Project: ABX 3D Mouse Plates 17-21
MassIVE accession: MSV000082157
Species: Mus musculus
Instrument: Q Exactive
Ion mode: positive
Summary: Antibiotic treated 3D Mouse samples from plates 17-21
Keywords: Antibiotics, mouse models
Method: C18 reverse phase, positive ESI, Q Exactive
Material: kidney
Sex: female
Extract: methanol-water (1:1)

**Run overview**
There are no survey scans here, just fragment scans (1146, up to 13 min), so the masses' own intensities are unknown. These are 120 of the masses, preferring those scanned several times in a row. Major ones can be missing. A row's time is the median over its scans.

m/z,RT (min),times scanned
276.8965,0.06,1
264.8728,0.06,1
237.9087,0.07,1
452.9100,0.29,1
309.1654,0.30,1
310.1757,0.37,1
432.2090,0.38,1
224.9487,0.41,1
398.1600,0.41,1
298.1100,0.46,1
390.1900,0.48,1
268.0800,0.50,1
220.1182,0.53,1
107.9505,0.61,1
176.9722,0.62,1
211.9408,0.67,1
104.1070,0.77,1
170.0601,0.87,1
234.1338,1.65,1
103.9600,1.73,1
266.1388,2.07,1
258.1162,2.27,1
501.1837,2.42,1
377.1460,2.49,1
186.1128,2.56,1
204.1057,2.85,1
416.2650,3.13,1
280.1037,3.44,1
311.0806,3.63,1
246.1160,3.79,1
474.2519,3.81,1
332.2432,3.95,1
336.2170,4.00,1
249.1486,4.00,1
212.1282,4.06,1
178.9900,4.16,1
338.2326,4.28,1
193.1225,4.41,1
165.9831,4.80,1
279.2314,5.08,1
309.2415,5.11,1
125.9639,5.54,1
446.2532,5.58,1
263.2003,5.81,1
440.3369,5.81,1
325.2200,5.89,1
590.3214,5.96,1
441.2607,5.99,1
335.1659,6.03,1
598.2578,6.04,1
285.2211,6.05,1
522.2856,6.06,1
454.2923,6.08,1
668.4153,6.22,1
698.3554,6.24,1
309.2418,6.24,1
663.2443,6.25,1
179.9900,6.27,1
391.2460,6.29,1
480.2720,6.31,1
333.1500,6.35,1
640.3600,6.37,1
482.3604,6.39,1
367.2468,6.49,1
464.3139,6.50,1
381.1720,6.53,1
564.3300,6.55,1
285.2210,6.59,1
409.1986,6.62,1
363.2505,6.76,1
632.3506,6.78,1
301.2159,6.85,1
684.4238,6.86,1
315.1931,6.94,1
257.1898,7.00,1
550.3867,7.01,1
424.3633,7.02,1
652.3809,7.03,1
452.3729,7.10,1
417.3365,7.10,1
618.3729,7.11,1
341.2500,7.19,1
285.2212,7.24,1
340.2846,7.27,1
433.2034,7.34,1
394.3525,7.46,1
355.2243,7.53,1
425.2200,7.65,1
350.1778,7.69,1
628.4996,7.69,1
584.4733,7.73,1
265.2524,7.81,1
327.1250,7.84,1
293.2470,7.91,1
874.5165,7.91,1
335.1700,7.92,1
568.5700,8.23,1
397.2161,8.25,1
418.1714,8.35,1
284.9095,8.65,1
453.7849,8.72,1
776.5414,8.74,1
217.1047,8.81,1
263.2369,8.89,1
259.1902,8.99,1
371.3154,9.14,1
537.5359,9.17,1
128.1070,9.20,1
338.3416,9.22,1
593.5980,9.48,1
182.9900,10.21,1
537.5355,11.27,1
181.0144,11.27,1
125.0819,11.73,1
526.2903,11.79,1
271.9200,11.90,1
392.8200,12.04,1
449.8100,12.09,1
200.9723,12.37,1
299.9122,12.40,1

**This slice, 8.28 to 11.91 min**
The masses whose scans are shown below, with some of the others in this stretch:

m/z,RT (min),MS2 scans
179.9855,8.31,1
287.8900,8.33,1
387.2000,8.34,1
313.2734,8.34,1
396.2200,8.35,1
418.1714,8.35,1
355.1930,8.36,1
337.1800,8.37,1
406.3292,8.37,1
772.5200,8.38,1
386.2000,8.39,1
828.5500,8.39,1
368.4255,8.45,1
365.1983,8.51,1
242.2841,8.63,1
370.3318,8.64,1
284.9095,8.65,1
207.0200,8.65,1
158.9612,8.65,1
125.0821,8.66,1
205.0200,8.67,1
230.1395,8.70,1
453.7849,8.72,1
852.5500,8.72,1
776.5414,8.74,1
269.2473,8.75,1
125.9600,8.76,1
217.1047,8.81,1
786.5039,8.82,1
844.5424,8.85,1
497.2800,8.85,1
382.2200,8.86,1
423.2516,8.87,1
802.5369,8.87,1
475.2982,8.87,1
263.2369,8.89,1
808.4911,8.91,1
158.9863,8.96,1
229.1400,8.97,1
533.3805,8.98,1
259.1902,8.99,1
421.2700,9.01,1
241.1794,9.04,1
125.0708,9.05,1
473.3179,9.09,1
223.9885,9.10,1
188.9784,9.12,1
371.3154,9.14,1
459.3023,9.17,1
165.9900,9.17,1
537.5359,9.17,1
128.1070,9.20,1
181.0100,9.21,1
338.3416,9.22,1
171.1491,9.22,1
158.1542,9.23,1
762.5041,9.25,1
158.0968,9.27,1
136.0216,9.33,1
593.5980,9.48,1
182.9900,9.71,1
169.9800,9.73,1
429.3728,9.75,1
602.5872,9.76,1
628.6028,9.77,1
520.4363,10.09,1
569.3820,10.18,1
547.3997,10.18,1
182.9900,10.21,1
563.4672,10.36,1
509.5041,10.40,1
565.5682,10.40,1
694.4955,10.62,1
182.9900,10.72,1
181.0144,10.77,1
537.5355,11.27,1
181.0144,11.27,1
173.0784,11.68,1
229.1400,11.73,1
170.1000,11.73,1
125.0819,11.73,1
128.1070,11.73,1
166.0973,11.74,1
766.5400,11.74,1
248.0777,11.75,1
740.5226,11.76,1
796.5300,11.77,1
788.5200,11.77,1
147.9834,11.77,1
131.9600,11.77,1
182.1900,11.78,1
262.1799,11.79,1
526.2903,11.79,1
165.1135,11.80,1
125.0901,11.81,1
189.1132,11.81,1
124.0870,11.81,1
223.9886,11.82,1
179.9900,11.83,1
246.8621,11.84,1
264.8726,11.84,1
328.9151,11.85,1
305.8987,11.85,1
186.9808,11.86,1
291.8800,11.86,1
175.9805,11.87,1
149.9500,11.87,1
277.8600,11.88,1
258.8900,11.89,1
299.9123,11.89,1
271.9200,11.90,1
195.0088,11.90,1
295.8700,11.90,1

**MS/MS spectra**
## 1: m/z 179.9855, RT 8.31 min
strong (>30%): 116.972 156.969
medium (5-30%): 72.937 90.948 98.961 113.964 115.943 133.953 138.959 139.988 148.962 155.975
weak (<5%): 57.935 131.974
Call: Likely iron adduct ion: FeC5H6N3O+. Estimated probability 0.97.

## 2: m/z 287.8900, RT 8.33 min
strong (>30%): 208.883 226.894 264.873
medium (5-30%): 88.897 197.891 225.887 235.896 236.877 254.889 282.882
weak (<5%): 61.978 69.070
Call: Reads as inorganic or metal-containing ion. Estimated probability 0.80.

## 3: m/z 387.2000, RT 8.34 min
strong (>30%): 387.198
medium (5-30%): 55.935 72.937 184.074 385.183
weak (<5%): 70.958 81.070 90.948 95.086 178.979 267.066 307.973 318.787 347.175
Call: Fragments with one fitting formula: 95.086 C7H11+, 81.070 C6H9+. No confident formula. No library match.

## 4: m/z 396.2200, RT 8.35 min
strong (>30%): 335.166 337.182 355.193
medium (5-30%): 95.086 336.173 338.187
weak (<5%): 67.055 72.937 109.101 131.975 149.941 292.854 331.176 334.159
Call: Ranked ion formulas (unconfirmed): C21H34NO4S+ 0.87. If right, neutral C21H33NO4S, [M+H]+. Under C21H34NO4S+: fragment formulas: 355.193 C19H31O4S+, 337.182 C19H29O3S+, 335.166 C19H27O3S+, 109.101 C8H13+, 95.086 C7H11+. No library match.

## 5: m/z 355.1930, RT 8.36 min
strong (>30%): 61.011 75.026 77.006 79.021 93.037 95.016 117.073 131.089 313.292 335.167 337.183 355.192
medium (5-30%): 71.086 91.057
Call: Losses from the precursor: H2O to 337.183. Ranked ion formulas (unconfirmed): C19H31O4S+ 0.85. Under C19H31O4S+: fragments: 337.183 C19H29O3S+, 131.089 C7H15S+, 117.073 C6H13S+, 95.016 C2H7O2S+, 93.037 C3H9OS+, 91.057 C4H11S+, 79.021 C2H7OS+, 77.006 C2H5OS+, 75.026 C3H7S+, 71.086 C5H11+, 61.011 C2H5S+. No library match.

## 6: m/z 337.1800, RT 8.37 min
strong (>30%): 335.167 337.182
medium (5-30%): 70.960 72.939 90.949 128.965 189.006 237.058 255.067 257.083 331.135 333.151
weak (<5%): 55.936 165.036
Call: Likely iron adduct ion: FeC18H33O2+. Estimated probability 0.58.

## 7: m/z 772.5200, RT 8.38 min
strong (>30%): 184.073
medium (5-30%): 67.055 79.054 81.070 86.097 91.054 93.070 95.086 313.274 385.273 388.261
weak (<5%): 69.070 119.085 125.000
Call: Fragments with one fitting formula: 95.086 C7H11+, 93.070 C7H9+, 91.054 C7H7+, 86.097 C5H12N+, 81.070 C6H9+, 79.054 C6H7+, 67.055 C5H7+. No confident formula. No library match.

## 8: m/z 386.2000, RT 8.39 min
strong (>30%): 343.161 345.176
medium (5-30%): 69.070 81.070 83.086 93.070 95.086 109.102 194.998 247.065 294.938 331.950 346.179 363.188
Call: Fragments with one fitting formula: 109.102 C8H13+, 95.086 C7H11+, 93.070 C7H9+, 83.086 C6H11+, 81.070 C6H9+, 69.070 C5H9+. No confident formula. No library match.

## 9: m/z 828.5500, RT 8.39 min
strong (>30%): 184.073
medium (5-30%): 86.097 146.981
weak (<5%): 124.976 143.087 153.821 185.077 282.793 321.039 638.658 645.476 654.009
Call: Probably PC 40:9, C48H78NO8P, as [M+H]+. Estimated probability 0.85.
Fragment ions:
  86.097 C5H12N+
  184.073 C5H15NO4P+

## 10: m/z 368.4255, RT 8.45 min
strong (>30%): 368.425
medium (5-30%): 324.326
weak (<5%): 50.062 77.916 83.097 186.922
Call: Tentative composition C25H54N+.

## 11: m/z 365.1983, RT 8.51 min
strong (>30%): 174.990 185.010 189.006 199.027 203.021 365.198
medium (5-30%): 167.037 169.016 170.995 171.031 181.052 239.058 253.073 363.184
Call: Reads as metal adduct ion. Estimated probability 0.73.

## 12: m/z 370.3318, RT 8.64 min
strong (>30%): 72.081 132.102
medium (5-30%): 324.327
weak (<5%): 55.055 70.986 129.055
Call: [M+H]+ of C22H43NO3; a weak lead is 2-(heptadecanoylamino)pentanoic acid, CCCCCCCCCCCCCCCCC(=O)NC(CCC)C(=O)O or something close to it. Estimated probability 0.52. Class: Carboxylic acids and derivatives.
Candidates for C22H43NO3 [M+H]+, with the chance of each:
  2-(heptadecanoylamino)pentanoic acid, CCCCCCCCCCCCCCCCC(=O)NC(CCC)C(=O)O (0.10)
  something else (0.90)
Fragment ions:
  72.081 C4H10N+
  129.055 C6H9O3+
  132.102 C6H14NO2+
  324.327 C21H42NO+ (loss of CH2O2)

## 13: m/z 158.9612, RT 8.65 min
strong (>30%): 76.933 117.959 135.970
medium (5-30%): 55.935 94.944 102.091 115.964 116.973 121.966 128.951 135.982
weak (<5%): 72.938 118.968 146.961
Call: Reads as inorganic or metal-containing ion. Estimated probability 0.80.

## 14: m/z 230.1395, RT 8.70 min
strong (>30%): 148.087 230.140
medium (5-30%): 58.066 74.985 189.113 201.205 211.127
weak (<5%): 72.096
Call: Tentative composition C12H16N5+. Estimated probability 0.56.
Fragment ions:
  58.066 C3H8N+ (loss of C9H8N4)
  148.087 C8H10N3+ (loss of C4H6N2)
  189.113 C10H13N4+ (loss of C2H3N)
  230.140 precursor

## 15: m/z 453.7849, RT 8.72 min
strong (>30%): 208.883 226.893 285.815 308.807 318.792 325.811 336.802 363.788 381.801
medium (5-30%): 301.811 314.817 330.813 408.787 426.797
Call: Reads as inorganic or metal-containing ion. Estimated probability 0.80.

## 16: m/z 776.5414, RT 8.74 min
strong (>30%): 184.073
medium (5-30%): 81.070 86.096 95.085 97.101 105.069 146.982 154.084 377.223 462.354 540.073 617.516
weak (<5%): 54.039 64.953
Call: Tentatively the lipid PS 35:1 (C41H78NO10P, [M+H]+). Estimated probability 0.68.
Fragment ions:
  81.070 C6H9+
  86.096 C5H12N+
  95.085 C7H11+
  97.101 C7H13+
  105.069 C8H9+
  184.073 C5H15NO4P+
  377.223 C22H34O3P+
  617.516 C39H69O5+

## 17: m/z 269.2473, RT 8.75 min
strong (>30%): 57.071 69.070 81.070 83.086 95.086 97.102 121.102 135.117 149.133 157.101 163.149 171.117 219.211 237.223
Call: The ion is C17H33O2+. Estimated probability 1.00.
Fragment ions:
  57.071 C4H9+
  69.070 C5H9+
  81.070 C6H9+ (loss of C11H24O2)
  83.086 C6H11+ (loss of C11H22O2)
  95.086 C7H11+ (loss of C10H22O2)
  97.102 C7H13+ (loss of C10H20O2)
  121.102 C9H13+
  135.117 C10H15+
  219.211 C16H27+

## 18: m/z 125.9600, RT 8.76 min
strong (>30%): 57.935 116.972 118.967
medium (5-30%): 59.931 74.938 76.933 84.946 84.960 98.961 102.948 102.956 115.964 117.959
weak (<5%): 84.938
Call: Reads as inorganic or metal-containing ion. Estimated probability 0.80.

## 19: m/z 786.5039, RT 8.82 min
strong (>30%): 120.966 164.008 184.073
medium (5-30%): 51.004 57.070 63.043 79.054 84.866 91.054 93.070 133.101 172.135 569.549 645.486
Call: Tentative composition C43H74NNaO8P+. Estimated probability 0.59.
Fragment ions:
  57.070 C4H9+
  79.054 C6H7+
  91.054 C7H7+
  93.070 C7H9+
  133.101 C10H13+
  164.008 C2H8NNaO4P+

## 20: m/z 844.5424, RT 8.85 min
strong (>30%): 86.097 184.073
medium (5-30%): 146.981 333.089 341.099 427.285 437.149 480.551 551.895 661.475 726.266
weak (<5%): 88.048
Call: Tentative composition C46H80NNaO9P+. Estimated probability 0.64.
Fragment ions:
  86.097 C5H12N+
  146.981 C2H5NaO4P+
  427.285 C27H39O4+
  480.551 C33H70N+

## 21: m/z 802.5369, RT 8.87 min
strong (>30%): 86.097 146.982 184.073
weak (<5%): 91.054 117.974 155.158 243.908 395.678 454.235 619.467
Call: Tentative composition C44H78NNaO8P+. Estimated probability 0.87. Class: Glycerophospholipids.
Fragment ions:
  86.097 C5H12N+
  146.982 C2H5NaO4P+

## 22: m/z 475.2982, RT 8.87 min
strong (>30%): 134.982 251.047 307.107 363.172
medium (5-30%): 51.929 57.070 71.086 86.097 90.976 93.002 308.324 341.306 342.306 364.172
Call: Tentatively bis(2,4-ditert-butylphenyl) hydrogen phosphate, CC(C)(C)c1ccc(OP(=O)(O)Oc2ccc(C(C)(C)C)cc2C(C)(C)C)c(C(C)(C)C)c1 (C28H43O4P, [M+H]+). Estimated probability 0.52. Class: Organic phosphoric acids and derivatives. A better scan would help confirm this.
Candidates for C28H43O4P [M+H]+, with the chance of each:
  bis(2,4-ditert-butylphenyl) hydrogen phosphate, CC(C)(C)c1ccc(OP(=O)(O)Oc2ccc(C(C)(C)C)cc2C(C)(C)C)c(C(C)(C)C)c1 (0.52)
  something else (0.48)
Fragment ions:
  57.070 C4H9+
  71.086 C5H11+
  251.047 C12H12O4P+
  363.172 C20H28O4P+ (loss of C8H16)

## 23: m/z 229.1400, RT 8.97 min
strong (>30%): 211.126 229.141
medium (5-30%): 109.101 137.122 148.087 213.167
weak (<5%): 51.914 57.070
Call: Fragments with one fitting formula: 57.070 C4H9+. No confident formula. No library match.

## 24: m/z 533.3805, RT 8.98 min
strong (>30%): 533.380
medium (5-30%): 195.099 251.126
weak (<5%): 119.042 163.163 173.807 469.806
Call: Tentative composition C30H54NaO6+.
Fragment ions:
  195.099 C9H16NaO3+
  251.126 C12H20NaO4+
  533.380 precursor

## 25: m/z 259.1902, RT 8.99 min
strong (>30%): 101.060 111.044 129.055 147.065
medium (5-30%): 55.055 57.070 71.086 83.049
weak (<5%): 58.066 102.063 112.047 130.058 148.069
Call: Likely Mono(2-ethylhexyl) adipate, CCCCC(CC)COC(=O)CCCCC(=O)O or a close isomer (C14H26O4, [M+H]+). Estimated probability 0.83. Class: Fatty Acyls.
Candidates for C14H26O4 [M+H]+, with the chance of each:
  Mono(2-ethylhexyl) adipate, CCCCC(CC)COC(=O)CCCCC(=O)O (0.40)
  Diisobutyl adipate, CC(C)COC(=O)CCCCC(=O)OCC(C)C (0.04)
  something else (0.56)
Fragment ions:
  55.055 C4H7+
  57.070 C4H9+
  71.086 C5H11+ (loss of C9H16O4)
  83.049 C5H7O+ (loss of C9H20O3)
  101.060 C5H9O2+ (loss of C9H18O2)
  111.044 C6H7O2+
  129.055 C6H9O3+ (loss of C8H18O)
  147.065 C6H11O4+ (loss of C8H16)

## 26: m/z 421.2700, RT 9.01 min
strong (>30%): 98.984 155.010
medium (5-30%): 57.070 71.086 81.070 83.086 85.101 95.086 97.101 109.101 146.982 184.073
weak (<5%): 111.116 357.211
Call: Tentative composition C21H42O6P+. Estimated probability 0.74.
Candidates for C21H41O6P [M+H]+, with the chance of each:
  CPA(18:0/0:0), CCCCCCCCCCCCCCCCCC(=O)OCC1COP(=O)(O)O1 (0.41)
  something else (0.59)
Fragment ions:
  57.070 C4H9+
  71.086 C5H11+
  81.070 C6H9+
  83.086 C6H11+
  85.101 C6H13+
  95.086 C7H11+
  97.101 C7H13+
  98.984 H4O4P+
  109.101 C8H13+
  111.116 C8H15+
  155.010 C3H8O5P+

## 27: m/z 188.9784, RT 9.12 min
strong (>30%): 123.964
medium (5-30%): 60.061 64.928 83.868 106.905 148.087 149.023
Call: Reads as inorganic or metal-containing ion. Estimated probability 0.80.

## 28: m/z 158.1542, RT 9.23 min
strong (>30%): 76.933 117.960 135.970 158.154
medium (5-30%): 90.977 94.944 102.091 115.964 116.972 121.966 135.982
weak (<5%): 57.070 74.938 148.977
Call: Likely formula C9H19NO ([M+H]+, ion C9H20NO+). Some main peaks are unassigned, so the spectrum may be mixed.

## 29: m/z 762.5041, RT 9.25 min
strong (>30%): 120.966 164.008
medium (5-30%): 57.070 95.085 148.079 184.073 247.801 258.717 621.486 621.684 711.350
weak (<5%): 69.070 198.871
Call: The ion is C41H74NNaO8P+. Estimated probability 0.97. Class: Glycerophospholipids. Another ion of the same compound would help confirm this.
Fragment ions:
  57.070 C4H9+
  69.070 C5H9+
  95.085 C7H11+
  164.008 C2H8NNaO4P+

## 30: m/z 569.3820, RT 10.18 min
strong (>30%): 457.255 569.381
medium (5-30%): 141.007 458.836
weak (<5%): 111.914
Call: Likely formula C33H54O6 ([M+Na]+, ion C33H54NaO6+). Estimated probability 0.75.
Candidates for C33H54O6 [M+Na]+, with the chance of each:
  Tris(2-ethylhexyl)trimellitate, CCCCC(CC)COC(=O)c1ccc(C(=O)OCC(CC)CCCC)c(C(=O)OCC(CC)CCCC)c1 (0.46)
  trioctyl benzene-1,2,4-tricarboxylate, CCCCCCCCOC(=O)c1ccc(C(=O)OCCCCCCCC)c(C(=O)OCCCCCCCC)c1 (0.11)
  trioctan-2-yl benzene-1,2,4-tricarboxylate, CCCCCCC(C)OC(=O)c1ccc(C(=O)OC(C)CCCCCC)c(C(=O)OC(C)CCCCCC)c1 (0.09)
  trioctan-3-yl benzene-1,2,4-tricarboxylate, CCCCCC(CC)OC(=O)c1ccc(C(=O)OC(CC)CCCCC)c(C(=O)OC(CC)CCCCC)c1 (0.06)
  tris(6-methylheptyl) benzene-1,2,4-tricarboxylate, CC(C)CCCCCOC(=O)c1ccc(C(=O)OCCCCCC(C)C)c(C(=O)OCCCCCC(C)C)c1 (0.05)
  something else (0.23)
Fragment ions:
  457.255 C25H38NaO6+ (loss of C8H16)
  569.381 precursor

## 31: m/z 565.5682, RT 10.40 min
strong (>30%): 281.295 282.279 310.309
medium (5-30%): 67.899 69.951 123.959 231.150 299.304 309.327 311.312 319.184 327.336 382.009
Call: Likely N-[2-(hexadecanoylamino)ethyl]octadecanamide, CCCCCCCCCCCCCCCCCC(=O)NCCNC(=O)CCCCCCCCCCCCCCC or a close isomer (C36H72N2O2, [M+H]+). Estimated probability 0.73. Class: Fatty Acyls.
Fragment ions:
  281.295 C18H37N2+
  282.279 C18H36NO+
  309.327 C20H41N2+
  310.309 C20H40NO+
  327.336 C20H43N2O+

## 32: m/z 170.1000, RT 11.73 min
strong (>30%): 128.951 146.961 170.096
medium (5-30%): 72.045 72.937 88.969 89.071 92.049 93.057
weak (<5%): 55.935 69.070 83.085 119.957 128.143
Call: Fragments with one fitting formula: 89.071 C3H9N2O+. No confident formula. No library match.

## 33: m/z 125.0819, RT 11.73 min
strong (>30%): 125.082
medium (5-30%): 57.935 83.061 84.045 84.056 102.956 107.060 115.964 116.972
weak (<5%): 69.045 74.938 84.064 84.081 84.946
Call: Fragments with one fitting formula: 84.081 C5H10N+, 84.056 C3H6N3+, 84.045 C4H6NO+, 83.061 C4H7N2+, 69.045 C3H5N2+. Often a marker: 84.081 (lysine or pipecolate immonium), 84.045 (glutamate or glutamine fragment); isomers are possible. No confident formula. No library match.

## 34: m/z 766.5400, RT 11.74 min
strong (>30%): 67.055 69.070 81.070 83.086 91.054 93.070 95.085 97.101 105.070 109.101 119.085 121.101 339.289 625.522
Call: phosphatidylethanolamine; PE 38:5; C43H76NO8P; [M+H]+. Only the total of carbons and double bonds is known.
Fragment ions:
  67.055 C5H7+
  69.070 C5H9+
  81.070 C6H9+
  83.086 C6H11+
  91.054 C7H7+
  93.070 C7H9+
  95.085 C7H11+
  97.101 C7H13+
  105.070 C8H9+
  109.101 C8H13+
  119.085 C9H11+
  121.101 C9H13+
  339.289 C21H39O3+

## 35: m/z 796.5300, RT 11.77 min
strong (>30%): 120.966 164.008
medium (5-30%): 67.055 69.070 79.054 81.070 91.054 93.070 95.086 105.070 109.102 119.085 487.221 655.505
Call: Fragments with one fitting formula: 119.085 C9H11+, 109.102 C8H13+, 105.070 C8H9+, 95.086 C7H11+, 93.070 C7H9+, 91.054 C7H7+, 81.070 C6H9+, 79.054 C6H7+, 69.070 C5H9+, 67.055 C5H7+. No confident formula. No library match.

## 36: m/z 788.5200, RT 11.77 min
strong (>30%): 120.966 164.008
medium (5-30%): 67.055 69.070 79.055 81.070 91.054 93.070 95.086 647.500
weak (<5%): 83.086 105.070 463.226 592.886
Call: Appears at about the same time as scan 34, and the two masses fit one molecule, C43H76NO8P, as [M+H]+ there and [M+Na]+ here. The ion is then C43H76NNaO8P+.

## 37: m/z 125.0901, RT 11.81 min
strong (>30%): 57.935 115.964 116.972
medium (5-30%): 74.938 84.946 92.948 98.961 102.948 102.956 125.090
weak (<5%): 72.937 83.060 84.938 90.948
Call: Reads as inorganic or metal-containing ion. Estimated probability 0.80.

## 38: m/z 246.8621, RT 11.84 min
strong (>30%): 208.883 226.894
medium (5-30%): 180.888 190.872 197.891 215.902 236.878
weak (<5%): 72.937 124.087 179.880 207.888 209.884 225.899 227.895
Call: Reads as inorganic or metal-containing ion. Estimated probability 0.80.

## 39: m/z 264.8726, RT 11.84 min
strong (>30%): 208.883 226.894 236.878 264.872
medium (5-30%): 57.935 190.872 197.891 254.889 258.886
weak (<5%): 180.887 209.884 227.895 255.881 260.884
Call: Reads as inorganic or metal-containing ion. Estimated probability 0.80.

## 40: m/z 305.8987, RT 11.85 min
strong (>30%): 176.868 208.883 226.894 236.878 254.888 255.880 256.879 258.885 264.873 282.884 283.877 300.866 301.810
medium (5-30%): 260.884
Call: Reads as inorganic or metal-containing ion. Estimated probability 0.65.

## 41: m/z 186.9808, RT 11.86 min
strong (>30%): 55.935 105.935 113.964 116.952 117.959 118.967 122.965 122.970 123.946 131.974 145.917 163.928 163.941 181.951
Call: Reads as inorganic or metal-containing ion. Estimated probability 0.80.

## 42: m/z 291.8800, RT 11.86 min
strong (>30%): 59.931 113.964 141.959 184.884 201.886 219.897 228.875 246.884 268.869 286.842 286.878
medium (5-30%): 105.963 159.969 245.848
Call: Reads as inorganic or metal-containing ion. Estimated probability 0.80.

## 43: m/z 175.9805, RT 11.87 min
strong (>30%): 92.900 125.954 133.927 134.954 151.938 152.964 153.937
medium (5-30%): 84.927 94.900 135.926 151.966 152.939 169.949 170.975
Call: Reads as inorganic or metal-containing ion. Estimated probability 0.80.

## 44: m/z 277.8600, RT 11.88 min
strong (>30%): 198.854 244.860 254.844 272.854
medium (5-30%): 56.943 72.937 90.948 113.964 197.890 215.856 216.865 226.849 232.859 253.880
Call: Reads as inorganic or metal-containing ion. Estimated probability 0.80.

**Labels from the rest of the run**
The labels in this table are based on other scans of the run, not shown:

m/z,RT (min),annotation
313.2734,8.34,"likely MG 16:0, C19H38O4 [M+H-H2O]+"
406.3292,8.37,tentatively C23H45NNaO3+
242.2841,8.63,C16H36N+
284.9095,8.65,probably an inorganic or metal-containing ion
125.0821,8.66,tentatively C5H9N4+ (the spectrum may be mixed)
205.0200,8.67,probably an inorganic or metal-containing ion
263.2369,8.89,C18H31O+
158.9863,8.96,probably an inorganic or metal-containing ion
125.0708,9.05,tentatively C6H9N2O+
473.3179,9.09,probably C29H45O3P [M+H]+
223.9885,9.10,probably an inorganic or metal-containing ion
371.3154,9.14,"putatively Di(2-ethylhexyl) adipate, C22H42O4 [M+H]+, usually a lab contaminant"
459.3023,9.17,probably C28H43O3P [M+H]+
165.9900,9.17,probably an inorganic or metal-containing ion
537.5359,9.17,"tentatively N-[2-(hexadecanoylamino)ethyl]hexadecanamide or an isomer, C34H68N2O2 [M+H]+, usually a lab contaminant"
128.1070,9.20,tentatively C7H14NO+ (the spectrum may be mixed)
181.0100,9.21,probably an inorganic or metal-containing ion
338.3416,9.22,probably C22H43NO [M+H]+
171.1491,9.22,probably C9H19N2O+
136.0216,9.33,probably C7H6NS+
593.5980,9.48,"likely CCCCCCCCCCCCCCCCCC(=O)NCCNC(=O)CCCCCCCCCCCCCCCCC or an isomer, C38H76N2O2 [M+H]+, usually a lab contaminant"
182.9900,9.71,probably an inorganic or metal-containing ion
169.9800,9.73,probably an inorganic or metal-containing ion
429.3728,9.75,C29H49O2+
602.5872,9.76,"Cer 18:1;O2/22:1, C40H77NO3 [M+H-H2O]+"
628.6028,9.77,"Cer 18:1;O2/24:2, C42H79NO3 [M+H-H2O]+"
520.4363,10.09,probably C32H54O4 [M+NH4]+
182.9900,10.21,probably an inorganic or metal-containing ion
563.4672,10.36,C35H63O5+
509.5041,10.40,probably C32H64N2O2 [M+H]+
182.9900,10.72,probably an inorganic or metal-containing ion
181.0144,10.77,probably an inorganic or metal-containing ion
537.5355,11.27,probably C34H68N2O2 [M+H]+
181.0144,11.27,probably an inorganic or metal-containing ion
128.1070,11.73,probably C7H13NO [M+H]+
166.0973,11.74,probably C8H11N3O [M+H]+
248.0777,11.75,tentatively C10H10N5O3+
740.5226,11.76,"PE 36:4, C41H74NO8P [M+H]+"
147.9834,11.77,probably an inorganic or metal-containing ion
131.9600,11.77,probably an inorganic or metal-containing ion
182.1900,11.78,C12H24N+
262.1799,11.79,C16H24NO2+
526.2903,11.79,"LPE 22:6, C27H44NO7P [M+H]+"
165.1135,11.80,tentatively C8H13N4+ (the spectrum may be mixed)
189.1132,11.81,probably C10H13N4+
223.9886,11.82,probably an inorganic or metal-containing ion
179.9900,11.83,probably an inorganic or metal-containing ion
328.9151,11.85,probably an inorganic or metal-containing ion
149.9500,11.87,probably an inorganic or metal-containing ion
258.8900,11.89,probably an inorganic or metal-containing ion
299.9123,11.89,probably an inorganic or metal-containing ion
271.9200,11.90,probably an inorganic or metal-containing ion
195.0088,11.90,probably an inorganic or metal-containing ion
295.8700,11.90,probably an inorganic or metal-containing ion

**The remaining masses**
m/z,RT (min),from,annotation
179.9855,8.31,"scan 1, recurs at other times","probably an iron adduct ion (perhaps background, or a peak's tail)"
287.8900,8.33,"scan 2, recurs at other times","probably an inorganic or metal-containing ion (perhaps background, or a peak's tail)"
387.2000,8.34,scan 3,not assigned
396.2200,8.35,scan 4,not assigned
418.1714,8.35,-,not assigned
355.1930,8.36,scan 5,not assigned
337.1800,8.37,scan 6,probably an iron adduct ion
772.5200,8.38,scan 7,not assigned
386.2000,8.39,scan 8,not assigned
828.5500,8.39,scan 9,"likely PC 40:9, C48H78NO8P [M+H]+"
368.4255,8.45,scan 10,tentatively C25H54N+
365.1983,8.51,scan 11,probably a metal adduct ion
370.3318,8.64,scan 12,"tentatively 2-(heptadecanoylamino)pentanoic acid or an isomer, C22H43NO3 [M+H]+"
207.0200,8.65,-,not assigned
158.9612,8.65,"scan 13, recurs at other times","probably an inorganic or metal-containing ion (perhaps background, or a peak's tail)"
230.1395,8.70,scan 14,tentatively C12H16N5+
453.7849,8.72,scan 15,probably an inorganic or metal-containing ion
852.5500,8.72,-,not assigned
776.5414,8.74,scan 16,"tentatively PS 35:1, C41H78NO10P [M+H]+"
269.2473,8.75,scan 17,C17H33O2+
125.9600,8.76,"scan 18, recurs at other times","probably an inorganic or metal-containing ion (perhaps background, or a peak's tail)"
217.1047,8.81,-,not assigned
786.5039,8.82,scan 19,tentatively C43H74NNaO8P+
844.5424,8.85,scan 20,tentatively C46H80NNaO9P+
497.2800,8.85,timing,"probably [M+Na]+ of the molecule that gives 475.2982 (C28H43O4P), usually a lab contaminant"
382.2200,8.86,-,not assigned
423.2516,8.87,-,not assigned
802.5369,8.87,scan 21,tentatively C44H78NNaO8P+
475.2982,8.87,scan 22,"tentatively bis(2,4-ditert-butylphenyl) hydrogen phosphate, C28H43O4P [M+H]+, usually a lab contaminant"
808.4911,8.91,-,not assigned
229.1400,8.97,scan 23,not assigned
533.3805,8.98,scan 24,tentatively C30H54NaO6+
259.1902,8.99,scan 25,"likely Mono(2-ethylhexyl) adipate or an isomer, C14H26O4 [M+H]+, usually a lab contaminant"
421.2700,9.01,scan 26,tentatively C21H42O6P+
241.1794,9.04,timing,"probably [M+H-H2O]+ of the molecule that gives 259.1902 (likely Mono(2-ethylhexyl) adipate or an isomer), usually a lab contaminant"
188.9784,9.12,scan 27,probably an inorganic or metal-containing ion
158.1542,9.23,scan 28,probably C9H19NO [M+H]+ (the spectrum may be mixed)
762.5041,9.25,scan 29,probably C41H74NNaO8P+
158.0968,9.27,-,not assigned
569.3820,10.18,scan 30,probably C33H54O6 [M+Na]+
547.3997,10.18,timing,probably [M+H]+ of the molecule that gives 569.3820 (C33H54O6)
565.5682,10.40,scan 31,"likely N-[2-(hexadecanoylamino)ethyl]octadecanamide or an isomer, C36H72N2O2 [M+H]+, usually a lab contaminant"
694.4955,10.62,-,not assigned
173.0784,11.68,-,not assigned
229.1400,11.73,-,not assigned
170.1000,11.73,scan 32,not assigned
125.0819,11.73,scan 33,not assigned
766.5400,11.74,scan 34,"PE 38:5, C43H76NO8P [M+H]+"
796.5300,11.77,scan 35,not assigned
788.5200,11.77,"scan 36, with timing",probably [M+Na]+ of the molecule that gives 766.5400 (PE 38:5)
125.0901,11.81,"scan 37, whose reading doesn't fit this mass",not assigned
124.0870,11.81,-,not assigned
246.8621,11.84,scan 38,probably an inorganic or metal-containing ion
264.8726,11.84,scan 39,probably an inorganic or metal-containing ion
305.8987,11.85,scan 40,probably an inorganic or metal-containing ion
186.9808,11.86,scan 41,probably an inorganic or metal-containing ion
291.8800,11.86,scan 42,probably an inorganic or metal-containing ion
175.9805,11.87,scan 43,probably an inorganic or metal-containing ion
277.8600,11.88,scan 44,probably an inorganic or metal-containing ion

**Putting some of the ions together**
- At 8.87 min, 2 masses probably come from one molecule, tentatively bis(2,4-ditert-butylphenyl) hydrogen phosphate (C28H43O4P), usually a lab contaminant: 475.2982 [M+H]+ and 497.2800 [M+Na]+.
- At 8.99 min, 2 masses probably come from one molecule, likely Mono(2-ethylhexyl) adipate or an isomer (C14H26O4), usually a lab contaminant: 259.1902 [M+H]+ and 241.1794 [M+H-H2O]+.
- At 10.18 min, 2 masses probably come from one molecule, C33H54O6: 569.3820 [M+Na]+ and 547.3997 [M+H]+.
- At 11.74 min, 2 masses probably come from one molecule, PE 38:5 (C43H76NO8P): 766.5400 [M+H]+ and 788.5200 [M+Na]+.